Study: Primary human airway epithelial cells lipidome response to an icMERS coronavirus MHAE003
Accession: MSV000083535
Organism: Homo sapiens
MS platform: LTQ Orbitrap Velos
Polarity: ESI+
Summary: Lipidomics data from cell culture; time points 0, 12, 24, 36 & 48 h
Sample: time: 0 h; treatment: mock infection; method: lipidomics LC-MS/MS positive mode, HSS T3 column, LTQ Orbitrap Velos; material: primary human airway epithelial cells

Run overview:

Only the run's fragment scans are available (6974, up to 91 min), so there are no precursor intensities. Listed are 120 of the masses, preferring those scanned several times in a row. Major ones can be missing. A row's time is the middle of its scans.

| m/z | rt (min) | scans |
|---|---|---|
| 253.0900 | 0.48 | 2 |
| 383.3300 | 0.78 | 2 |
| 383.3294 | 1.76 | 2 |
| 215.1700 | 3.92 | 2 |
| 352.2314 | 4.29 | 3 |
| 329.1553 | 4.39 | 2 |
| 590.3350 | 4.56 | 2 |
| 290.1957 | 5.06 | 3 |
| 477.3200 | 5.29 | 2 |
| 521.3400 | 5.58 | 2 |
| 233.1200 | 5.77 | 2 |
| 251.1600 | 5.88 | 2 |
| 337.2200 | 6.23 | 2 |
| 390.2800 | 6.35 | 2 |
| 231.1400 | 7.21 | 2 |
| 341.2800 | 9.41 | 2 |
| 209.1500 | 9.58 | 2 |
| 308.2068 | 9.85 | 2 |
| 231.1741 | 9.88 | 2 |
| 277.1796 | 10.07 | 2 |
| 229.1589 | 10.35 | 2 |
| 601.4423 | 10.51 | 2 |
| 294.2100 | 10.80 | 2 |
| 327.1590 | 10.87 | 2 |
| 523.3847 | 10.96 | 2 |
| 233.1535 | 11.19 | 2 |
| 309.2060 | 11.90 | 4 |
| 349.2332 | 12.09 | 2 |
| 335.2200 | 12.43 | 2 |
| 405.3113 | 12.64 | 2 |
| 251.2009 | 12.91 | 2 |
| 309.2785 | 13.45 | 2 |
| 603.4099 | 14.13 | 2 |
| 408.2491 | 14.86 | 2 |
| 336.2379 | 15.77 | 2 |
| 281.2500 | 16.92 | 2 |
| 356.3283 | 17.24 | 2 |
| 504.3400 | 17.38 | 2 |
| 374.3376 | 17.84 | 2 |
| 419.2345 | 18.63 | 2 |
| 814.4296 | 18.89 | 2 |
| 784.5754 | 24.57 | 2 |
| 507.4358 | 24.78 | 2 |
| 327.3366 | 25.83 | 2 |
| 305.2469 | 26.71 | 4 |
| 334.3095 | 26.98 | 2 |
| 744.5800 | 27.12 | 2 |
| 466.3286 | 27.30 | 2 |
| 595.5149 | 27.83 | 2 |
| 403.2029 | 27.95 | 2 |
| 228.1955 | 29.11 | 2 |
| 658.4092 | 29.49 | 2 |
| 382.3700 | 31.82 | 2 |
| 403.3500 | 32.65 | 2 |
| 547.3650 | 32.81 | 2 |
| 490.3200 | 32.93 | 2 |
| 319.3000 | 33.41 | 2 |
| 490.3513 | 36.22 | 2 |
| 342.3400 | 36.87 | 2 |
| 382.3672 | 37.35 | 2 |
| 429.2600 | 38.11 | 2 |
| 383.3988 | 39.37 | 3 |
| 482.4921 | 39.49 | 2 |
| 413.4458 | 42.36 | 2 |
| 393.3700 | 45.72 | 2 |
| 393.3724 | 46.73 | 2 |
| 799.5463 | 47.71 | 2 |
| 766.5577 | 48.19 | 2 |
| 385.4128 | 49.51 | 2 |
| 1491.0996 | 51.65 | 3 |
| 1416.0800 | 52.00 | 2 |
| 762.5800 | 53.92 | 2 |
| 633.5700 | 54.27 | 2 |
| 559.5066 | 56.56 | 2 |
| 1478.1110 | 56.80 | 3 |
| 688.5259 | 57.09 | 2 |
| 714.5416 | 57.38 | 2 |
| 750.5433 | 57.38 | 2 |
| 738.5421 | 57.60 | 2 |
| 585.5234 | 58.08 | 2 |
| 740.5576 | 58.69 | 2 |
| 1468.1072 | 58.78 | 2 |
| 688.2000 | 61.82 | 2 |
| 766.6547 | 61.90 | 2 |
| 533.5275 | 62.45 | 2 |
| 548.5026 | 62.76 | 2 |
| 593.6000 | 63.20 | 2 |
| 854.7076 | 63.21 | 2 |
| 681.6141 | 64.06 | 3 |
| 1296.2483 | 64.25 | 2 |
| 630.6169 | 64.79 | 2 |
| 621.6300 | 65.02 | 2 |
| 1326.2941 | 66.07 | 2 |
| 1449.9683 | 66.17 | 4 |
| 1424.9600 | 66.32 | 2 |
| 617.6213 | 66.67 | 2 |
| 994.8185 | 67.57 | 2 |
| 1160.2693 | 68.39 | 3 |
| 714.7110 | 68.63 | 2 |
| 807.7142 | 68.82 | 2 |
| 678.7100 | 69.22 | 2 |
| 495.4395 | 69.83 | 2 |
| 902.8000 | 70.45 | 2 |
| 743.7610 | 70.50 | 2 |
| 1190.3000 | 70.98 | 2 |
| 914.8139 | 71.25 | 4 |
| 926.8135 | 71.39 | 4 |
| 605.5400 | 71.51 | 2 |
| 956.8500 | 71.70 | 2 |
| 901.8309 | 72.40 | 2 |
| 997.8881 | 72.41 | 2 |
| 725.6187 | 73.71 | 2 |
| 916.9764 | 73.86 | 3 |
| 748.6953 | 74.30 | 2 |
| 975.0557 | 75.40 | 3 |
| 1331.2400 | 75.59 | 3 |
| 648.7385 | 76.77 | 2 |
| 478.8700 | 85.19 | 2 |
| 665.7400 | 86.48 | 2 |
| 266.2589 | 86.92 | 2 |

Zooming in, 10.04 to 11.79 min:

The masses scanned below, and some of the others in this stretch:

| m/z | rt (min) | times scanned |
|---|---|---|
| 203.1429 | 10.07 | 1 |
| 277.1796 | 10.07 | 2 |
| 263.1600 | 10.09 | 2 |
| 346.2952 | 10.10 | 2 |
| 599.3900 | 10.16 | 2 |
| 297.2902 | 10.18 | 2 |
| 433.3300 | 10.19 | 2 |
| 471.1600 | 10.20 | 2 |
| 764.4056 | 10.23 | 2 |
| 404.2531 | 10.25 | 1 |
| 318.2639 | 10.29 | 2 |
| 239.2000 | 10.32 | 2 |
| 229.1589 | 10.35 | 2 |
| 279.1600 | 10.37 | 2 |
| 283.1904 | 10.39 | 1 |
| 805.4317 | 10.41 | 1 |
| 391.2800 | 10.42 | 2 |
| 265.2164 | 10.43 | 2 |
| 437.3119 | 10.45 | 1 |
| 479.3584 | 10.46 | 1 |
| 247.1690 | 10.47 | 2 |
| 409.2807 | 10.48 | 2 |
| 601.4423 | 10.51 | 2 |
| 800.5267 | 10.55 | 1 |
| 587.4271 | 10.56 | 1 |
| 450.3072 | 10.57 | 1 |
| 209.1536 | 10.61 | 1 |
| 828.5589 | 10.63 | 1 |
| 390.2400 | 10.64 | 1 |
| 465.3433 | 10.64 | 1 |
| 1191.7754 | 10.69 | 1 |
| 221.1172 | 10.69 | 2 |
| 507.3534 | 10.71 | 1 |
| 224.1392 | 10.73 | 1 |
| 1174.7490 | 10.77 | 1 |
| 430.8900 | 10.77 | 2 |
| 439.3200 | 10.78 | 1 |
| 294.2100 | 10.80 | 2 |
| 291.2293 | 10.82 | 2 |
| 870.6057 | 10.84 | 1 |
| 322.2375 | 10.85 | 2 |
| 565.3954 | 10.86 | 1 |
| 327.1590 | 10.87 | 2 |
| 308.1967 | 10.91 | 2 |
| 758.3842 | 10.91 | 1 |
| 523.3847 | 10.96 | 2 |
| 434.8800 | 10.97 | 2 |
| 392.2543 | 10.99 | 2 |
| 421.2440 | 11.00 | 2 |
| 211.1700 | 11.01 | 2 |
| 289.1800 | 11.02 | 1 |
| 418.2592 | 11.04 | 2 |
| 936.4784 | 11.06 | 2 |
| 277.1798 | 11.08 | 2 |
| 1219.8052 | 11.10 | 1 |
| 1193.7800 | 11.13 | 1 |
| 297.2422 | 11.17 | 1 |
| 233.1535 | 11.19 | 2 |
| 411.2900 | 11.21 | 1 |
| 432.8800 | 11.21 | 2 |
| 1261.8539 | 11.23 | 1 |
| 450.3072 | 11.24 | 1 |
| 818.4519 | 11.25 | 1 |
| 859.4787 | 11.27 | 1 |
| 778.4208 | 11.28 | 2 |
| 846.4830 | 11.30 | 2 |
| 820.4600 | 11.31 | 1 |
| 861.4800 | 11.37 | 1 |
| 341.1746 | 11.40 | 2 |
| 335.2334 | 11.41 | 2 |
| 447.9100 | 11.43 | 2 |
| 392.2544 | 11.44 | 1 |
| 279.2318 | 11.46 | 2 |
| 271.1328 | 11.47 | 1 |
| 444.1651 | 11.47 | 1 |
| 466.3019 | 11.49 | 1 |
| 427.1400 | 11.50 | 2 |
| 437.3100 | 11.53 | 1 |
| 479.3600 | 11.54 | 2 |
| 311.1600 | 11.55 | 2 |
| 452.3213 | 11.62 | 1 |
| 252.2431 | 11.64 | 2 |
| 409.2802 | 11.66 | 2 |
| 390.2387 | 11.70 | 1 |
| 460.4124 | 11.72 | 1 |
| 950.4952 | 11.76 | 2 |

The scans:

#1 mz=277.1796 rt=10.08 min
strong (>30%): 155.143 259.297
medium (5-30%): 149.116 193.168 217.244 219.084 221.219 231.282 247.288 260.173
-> Tentative composition C17H25O3+. This scan alone may not settle the call. Much of the strong signal is not assigned to this ion.

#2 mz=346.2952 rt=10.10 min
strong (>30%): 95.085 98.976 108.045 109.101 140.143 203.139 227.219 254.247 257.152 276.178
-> Tentative composition C19H40NO4+. This spectrum alone may not be enough to confirm it.

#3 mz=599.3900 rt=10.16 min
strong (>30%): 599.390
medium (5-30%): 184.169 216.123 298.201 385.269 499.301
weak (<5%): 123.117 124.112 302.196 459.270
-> Ranked ion formulas (unconfirmed): C31H55N2O9+, score 0.12. Fragments with one fitting formula: 124.112 C8H14N+, 123.117 C9H15+.

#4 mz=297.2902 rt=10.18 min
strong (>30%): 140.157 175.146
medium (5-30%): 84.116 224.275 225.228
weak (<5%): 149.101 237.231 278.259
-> Ion formula C18H37N2O+; adduct and structure open. This scan alone may not settle the call. Much of the strong signal is not assigned to this ion.

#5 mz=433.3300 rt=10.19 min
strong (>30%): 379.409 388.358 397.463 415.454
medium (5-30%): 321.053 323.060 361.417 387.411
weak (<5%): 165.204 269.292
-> Ion formula C27H45O4+; adduct and structure open. This scan alone may not settle the call. Much of the strong signal is not assigned to this ion.

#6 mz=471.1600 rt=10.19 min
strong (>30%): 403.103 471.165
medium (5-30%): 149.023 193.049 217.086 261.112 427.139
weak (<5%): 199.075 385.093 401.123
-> Ranked ion formulas (unconfirmed): C23H28NaO9+, score 0.28.

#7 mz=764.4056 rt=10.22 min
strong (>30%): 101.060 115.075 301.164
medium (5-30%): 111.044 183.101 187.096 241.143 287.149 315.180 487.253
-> Tentative composition C36H62NO16+.
Peaks: 487.253: C24H39O10+ | 315.180: C16H27O6+ | 301.164: C15H25O6+ | 287.149: C14H23O6+ | 241.143: C13H21O4+ | 187.096: C9H15O4+ | 183.101: C10H15O3+ | 115.075: C6H11O2+ | 111.044: C6H7O2+ | 101.060: C5H9O2+

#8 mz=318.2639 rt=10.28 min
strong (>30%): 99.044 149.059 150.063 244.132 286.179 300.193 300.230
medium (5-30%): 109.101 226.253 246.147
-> Tentative composition C17H36NO4+. This scan alone may not settle the call.

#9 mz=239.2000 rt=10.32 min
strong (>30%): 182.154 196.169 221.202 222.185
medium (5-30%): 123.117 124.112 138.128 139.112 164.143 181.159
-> Ion C15H27O2+, likely [M+H]+ of C15H26O2; structure open.

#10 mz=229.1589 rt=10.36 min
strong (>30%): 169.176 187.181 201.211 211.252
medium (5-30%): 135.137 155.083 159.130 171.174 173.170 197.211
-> Ion formula C16H21O+; adduct and structure open. This scan alone may not settle the call. Much of the strong signal is not assigned to this ion.

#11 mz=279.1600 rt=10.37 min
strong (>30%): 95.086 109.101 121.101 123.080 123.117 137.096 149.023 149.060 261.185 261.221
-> Tentative composition C16H23O4+. This scan alone may not settle the call.
Peaks: 149.060: C9H9O2+ | 149.023: C8H5O3+ | 137.096: C9H13O+ | 123.117: C9H15+ | 123.080: C8H11O+ | 121.101: C9H13+ | 109.101: C8H13+ | 95.086: C7H11+

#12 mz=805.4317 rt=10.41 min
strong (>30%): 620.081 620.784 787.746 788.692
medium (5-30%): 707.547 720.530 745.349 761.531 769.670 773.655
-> Tentative composition C41H66NaO14+. Much of the strong signal is not assigned to this ion.

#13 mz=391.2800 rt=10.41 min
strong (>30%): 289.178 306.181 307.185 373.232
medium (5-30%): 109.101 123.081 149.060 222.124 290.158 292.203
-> Fragments with one fitting formula: 109.101 C8H13+.

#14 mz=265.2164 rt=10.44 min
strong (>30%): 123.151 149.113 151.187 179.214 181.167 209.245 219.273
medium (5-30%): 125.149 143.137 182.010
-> Tentative composition C17H29O2+. This scan alone may not settle the call. Much of the strong signal is not assigned to this ion.

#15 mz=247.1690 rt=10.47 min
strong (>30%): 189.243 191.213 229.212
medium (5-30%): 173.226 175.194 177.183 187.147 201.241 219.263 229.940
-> Ion formula C16H23O2+; adduct and structure open. This scan alone may not settle the call. Much of the strong signal is not assigned to this ion.

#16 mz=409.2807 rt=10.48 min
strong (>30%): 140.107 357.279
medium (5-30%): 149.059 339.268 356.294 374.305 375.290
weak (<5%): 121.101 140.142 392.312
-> Tentative composition C21H37N4O4+. This ion alone may not settle the call.

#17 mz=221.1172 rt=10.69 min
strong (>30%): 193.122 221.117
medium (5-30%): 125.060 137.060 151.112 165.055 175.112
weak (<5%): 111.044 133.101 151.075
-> Ion formula C13H17O3+; adduct and structure open.
Peaks: 221.117: C13H17O3+ precursor | 193.122: C12H17O2+ (CO lost) | 175.112: C12H15O+ (CH2O2 lost) | 165.055: C9H9O3+ (C4H8 lost) | 151.112: C10H15O+ (C3H2O2 lost) | 151.075: C9H11O2+ (C4H6O lost) | 137.060: C8H9O2+ (C5H8O lost) | 133.101: C10H13+ (C3H4O3 lost) | 125.060: C7H9O2+ (C6H8O lost) | 111.044: C6H7O2+

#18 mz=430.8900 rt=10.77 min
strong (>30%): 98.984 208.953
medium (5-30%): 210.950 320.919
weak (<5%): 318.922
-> Reads as inorganic or metal-containing ion.

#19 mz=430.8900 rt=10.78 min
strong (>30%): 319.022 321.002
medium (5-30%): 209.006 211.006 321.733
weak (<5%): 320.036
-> Reads as inorganic or metal-containing ion. This scan alone may not settle the call.

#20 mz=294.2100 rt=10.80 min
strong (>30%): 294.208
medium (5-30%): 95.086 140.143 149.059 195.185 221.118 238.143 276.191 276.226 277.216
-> Unknown.

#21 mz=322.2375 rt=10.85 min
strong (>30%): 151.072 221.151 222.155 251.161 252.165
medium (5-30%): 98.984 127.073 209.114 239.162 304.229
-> Tentative composition C19H32NO3+. This scan alone may not settle the call.

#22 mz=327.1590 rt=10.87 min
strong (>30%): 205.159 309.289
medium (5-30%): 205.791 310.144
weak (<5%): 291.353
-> Ion formula C20H23O4+; adduct and structure open. This scan alone may not settle the call.

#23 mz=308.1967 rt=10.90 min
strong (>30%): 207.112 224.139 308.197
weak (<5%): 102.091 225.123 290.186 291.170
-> Ion formula C16H26N3O3+; adduct and structure open.
Peaks: 308.197: C16H26N3O3+ precursor | 291.170: C16H23N2O3+ (NH3 lost) | 290.186: C16H24N3O2+ (H2O lost) | 224.139: C11H18N3O2+ (C5H8O lost) | 207.112: C11H15N2O2+ | 102.091: C5H12NO+

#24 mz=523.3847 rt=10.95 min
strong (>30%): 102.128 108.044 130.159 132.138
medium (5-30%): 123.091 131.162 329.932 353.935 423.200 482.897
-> Ranked ion formulas (unconfirmed): C26H56N2O6P+, score 0.10. Fragments with one fitting formula: 132.138 C7H18NO+, 130.159 C8H20N+, 123.091 C7H11N2+, 102.128 C6H16N+.

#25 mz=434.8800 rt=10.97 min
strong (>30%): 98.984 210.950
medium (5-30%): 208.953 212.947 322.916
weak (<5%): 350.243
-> Reads as inorganic or metal-containing ion.

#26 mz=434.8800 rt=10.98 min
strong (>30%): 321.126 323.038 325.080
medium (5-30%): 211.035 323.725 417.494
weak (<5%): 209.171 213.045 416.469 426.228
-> Reads as inorganic or metal-containing ion. This scan alone may not settle the call.

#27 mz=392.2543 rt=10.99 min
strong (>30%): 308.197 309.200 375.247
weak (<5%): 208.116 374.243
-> Tentative composition C21H34N3O4+. This scan alone may not settle the call. Much of the strong signal is not assigned to this ion.

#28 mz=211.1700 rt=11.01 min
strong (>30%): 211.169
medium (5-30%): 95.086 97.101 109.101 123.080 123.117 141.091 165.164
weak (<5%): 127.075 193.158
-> Ion C13H23O2+, likely [M+H]+ of C13H22O2; structure open.
Candidates for C13H22O2 [M+H]+, with the chance of each: 2-heptyl-3,4-dimethyl-2H-furan-5-one, CCCCCCCC1OC(=O)C(C)=C1C (0.17) | 5-methyl-3-(5-methylheptyl)furan-2(5H)-one, CCC(C)CCCCC1=CC(C)OC1=O (0.04) | 3-nonylideneoxolan-2-one, CCCCCCCCC=C1CCOC1=O (0.03) | none of these (0.76)
Peaks: 211.169: C13H23O2+ precursor | 193.158: C13H21O+ (H2O lost) | 165.164: C12H21+ (CH2O2 lost) | 141.091: C8H13O2+ (C5H10 lost) | 127.075: C7H11O2+ (C6H12 lost) | 123.117: C9H15+ (C4H8O2 lost) | 123.080: C8H11O+ (C5H12O lost) | 109.101: C8H13+ | 97.101: C7H13+ | 95.086: C7H11+

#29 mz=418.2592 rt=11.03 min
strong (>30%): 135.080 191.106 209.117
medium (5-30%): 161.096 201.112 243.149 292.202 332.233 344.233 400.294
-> Ion C24H36NO5+, likely [M+NH4]+ of C24H32O5; structure open.
Candidates for C24H32O5 [M+NH4]+, with the chance of each: CC(C)OCC(O)COc1ccc(C(C)(C)c2ccc(OCC3CO3)cc2)cc1 (in silico) (0.17) | CCCOCC(O)COc1ccc(C(C)(C)c2ccc(OCC3CO3)cc2)cc1 (0.15) | none of these (0.68)
Peaks: 344.233: C22H32O3+• | 332.233: C21H32O3+• | 292.202: C18H28O3+• | 209.117: C12H17O3+ | 201.112: C10H17O4+ | 191.106: C12H15O2+ | 161.096: C11H13O+ | 135.080: C9H11O+

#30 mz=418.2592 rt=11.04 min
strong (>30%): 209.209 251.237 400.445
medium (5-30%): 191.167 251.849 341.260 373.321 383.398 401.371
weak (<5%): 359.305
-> Ion formula C24H36NO5+; adduct and structure open. This scan alone may not settle the call. Much of the strong signal is not assigned to this ion.

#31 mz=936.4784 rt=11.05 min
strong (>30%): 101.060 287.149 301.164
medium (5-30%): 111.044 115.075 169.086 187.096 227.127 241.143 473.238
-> Ion C44H74NO20+, likely [M+NH4]+ of C44H70O20; structure open.
Peaks: 473.238: C23H37O10+ | 301.164: C15H25O6+ | 287.149: C14H23O6+ | 241.143: C13H21O4+ | 227.127: C12H19O4+ | 187.096: C9H15O4+ | 169.086: C9H13O3+ | 115.075: C6H11O2+ | 111.044: C6H7O2+ | 101.060: C5H9O2+

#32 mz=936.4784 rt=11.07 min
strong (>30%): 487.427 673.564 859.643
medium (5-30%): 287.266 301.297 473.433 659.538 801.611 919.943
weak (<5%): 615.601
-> Tentative composition C44H74NO20+. This scan alone may not settle the call. Much of the strong signal is not assigned to this ion.

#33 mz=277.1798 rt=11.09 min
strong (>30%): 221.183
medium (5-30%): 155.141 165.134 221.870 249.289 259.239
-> Ion formula C17H25O3+; adduct and structure open. This scan alone may not settle the call. Much of the strong signal is not assigned to this ion.

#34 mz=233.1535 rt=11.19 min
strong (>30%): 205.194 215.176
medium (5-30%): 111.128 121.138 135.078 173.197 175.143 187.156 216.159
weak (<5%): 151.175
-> Ion formula C15H21O2+; adduct and structure open. This scan alone may not settle the call. Much of the strong signal is not assigned to this ion.

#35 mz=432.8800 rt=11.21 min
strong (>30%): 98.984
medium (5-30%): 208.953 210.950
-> Reads as inorganic or metal-containing ion.

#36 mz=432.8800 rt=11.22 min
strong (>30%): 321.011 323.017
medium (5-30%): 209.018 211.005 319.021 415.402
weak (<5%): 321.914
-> Reads as inorganic or metal-containing ion. This scan alone may not settle the call.

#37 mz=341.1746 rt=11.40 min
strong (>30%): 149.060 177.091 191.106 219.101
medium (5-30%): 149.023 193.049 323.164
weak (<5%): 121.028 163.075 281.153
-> Ion formula C21H25O4+; adduct and structure open. Class: Organooxygen compounds.
Peaks: 323.164: C21H23O3+ (H2O lost) | 219.101: C13H15O3+ | 193.049: C10H9O4+ | 191.106: C12H15O2+ | 177.091: C11H13O2+ | 149.060: C9H9O2+ | 149.023: C8H5O3+ | 121.028: C7H5O2+

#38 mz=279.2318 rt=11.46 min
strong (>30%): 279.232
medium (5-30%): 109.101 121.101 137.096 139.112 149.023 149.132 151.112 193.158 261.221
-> Ion formula C18H31O2+; adduct and structure open.
Peaks: 279.232: C18H31O2+ precursor | 261.221: C18H29O+ (H2O lost) | 193.158: C13H21O+ (C5H10O lost) | 151.112: C10H15O+ | 149.132: C11H17+ | 139.112: C9H15O+ | 137.096: C9H13O+ | 121.101: C9H13+ | 109.101: C8H13+

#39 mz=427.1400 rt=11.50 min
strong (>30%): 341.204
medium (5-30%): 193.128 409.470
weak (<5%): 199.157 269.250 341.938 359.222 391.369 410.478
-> Tentative composition C23H23O8+. This scan alone may not settle the call. Much of the strong signal is not assigned to this ion.

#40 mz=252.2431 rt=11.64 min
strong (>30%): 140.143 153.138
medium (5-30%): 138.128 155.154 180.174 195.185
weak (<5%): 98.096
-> Ion C15H30N3+, likely [M+H]+ of C15H29N3; structure open.
Peaks: 195.185: C12H23N2+ (C3H7N lost) | 180.174: C12H22N+ (C3H8N2 lost) | 155.154: C9H19N2+ (C6H11N lost) | 153.138: C9H17N2+ (C6H13N lost) | 140.143: C9H18N+ | 138.128: C9H16N+ | 98.096: C6H12N+

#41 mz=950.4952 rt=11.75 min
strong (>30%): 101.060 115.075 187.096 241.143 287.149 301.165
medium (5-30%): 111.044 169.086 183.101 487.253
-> Tentative composition C45H76NO20+.
Peaks: 487.253: C24H39O10+ | 301.165: C15H25O6+ | 287.149: C14H23O6+ | 241.143: C13H21O4+ | 187.096: C9H15O4+ | 183.101: C10H15O3+ | 169.086: C9H13O3+ | 115.075: C6H11O2+ | 111.044: C6H7O2+ | 101.060: C5H9O2+

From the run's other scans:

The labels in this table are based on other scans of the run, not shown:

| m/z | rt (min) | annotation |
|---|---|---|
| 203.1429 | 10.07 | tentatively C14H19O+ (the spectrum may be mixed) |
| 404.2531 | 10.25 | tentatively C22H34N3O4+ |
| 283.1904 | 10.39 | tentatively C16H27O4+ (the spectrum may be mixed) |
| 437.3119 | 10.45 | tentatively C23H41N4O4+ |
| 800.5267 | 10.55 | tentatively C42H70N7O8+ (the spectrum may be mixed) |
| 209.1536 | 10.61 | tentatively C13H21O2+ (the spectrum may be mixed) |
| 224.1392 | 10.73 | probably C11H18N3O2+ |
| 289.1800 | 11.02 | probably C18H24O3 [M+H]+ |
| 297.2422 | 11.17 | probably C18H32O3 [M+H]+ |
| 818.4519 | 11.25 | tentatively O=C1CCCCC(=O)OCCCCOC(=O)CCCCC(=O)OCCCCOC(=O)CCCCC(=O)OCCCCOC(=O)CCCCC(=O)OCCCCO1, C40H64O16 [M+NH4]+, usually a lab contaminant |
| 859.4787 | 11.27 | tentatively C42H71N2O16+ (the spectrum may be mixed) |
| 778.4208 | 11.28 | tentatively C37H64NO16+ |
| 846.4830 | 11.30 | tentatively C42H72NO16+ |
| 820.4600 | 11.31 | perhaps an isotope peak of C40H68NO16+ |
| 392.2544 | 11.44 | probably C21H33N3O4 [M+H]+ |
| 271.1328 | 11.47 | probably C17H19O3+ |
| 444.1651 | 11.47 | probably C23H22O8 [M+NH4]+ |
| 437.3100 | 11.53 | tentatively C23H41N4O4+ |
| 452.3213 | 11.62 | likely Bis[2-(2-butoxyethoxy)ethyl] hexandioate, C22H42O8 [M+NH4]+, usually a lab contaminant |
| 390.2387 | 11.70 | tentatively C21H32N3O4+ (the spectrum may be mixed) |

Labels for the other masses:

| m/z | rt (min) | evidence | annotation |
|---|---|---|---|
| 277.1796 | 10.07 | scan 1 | tentatively C17H25O3+ (the spectrum may be mixed) |
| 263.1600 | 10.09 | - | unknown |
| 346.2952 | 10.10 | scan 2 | tentatively C19H40NO4+ |
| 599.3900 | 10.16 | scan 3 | unknown |
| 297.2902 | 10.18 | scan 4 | probably C18H37N2O+ (the spectrum may be mixed) |
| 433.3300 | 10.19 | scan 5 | probably C27H45O4+ (the spectrum may be mixed) |
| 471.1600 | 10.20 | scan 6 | unknown |
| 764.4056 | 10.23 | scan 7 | tentatively C36H62NO16+ |
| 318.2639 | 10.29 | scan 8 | tentatively C17H36NO4+ |
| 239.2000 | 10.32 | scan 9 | probably C15H26O2 [M+H]+ |
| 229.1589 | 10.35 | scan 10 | probably C16H21O+ (the spectrum may be mixed) |
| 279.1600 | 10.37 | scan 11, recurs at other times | tentatively C16H23O4+ (perhaps background, or a peak's tail) |
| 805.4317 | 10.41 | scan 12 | tentatively C41H66NaO14+ (the spectrum may be mixed) |
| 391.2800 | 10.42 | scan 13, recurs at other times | unknown (perhaps background, or a peak's tail) |
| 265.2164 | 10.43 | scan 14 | tentatively C17H29O2+ (the spectrum may be mixed) |
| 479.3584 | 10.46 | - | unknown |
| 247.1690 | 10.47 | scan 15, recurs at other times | probably C16H23O2+ (the spectrum may be mixed) (perhaps background, or a peak's tail) |
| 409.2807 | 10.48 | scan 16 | tentatively C21H37N4O4+ |
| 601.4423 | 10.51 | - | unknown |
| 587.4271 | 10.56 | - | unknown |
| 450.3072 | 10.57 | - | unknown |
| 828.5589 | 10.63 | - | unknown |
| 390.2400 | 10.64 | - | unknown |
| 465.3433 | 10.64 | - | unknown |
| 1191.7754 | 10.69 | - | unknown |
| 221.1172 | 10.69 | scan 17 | C13H17O3+ |
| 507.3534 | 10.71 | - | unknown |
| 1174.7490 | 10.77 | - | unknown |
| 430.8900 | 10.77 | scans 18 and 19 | probably an inorganic or metal-containing ion |
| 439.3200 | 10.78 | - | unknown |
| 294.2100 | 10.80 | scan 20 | unknown |
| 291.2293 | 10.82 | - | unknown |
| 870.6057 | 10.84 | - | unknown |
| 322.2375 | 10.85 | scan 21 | tentatively C19H32NO3+ |
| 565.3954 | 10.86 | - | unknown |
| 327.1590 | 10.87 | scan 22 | probably C20H23O4+ |
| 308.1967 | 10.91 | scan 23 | C16H26N3O3+ |
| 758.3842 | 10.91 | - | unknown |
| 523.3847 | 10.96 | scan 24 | unknown |
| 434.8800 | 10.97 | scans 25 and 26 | probably an inorganic or metal-containing ion |
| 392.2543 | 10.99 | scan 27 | tentatively C21H34N3O4+ (the spectrum may be mixed) |
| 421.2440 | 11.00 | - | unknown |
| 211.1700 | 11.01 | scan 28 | probably C13H22O2 [M+H]+ |
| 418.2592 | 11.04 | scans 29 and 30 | probably C24H32O5 [M+NH4]+ |
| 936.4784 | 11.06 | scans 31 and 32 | probably C44H70O20 [M+NH4]+ |
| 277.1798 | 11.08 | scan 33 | probably C17H25O3+ (the spectrum may be mixed) |
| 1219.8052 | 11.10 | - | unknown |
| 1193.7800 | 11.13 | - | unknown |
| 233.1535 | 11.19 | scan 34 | probably C15H21O2+ (the spectrum may be mixed) |
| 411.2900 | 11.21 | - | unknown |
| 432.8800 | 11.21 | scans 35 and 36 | probably an inorganic or metal-containing ion |
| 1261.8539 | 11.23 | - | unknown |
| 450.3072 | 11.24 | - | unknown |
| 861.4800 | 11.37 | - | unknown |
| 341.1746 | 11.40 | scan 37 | C21H25O4+ |
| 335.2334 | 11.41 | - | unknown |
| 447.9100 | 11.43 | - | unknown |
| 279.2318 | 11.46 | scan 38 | C18H31O2+ |
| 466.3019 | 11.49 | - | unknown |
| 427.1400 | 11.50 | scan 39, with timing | probably [M+H]+ of the molecule that gives 444.1651 (C23H22O8) |
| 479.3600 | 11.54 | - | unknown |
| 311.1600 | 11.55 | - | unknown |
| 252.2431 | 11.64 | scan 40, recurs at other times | probably C15H29N3 [M+H]+ (perhaps background, or a peak's tail) |
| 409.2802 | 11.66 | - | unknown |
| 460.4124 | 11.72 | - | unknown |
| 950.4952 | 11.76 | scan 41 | tentatively C45H76NO20+ |

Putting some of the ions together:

- At 11.47 min, 2 masses probably come from one molecule, C23H22O8: 444.1651 [M+NH4]+ and 427.1400 [M+H]+.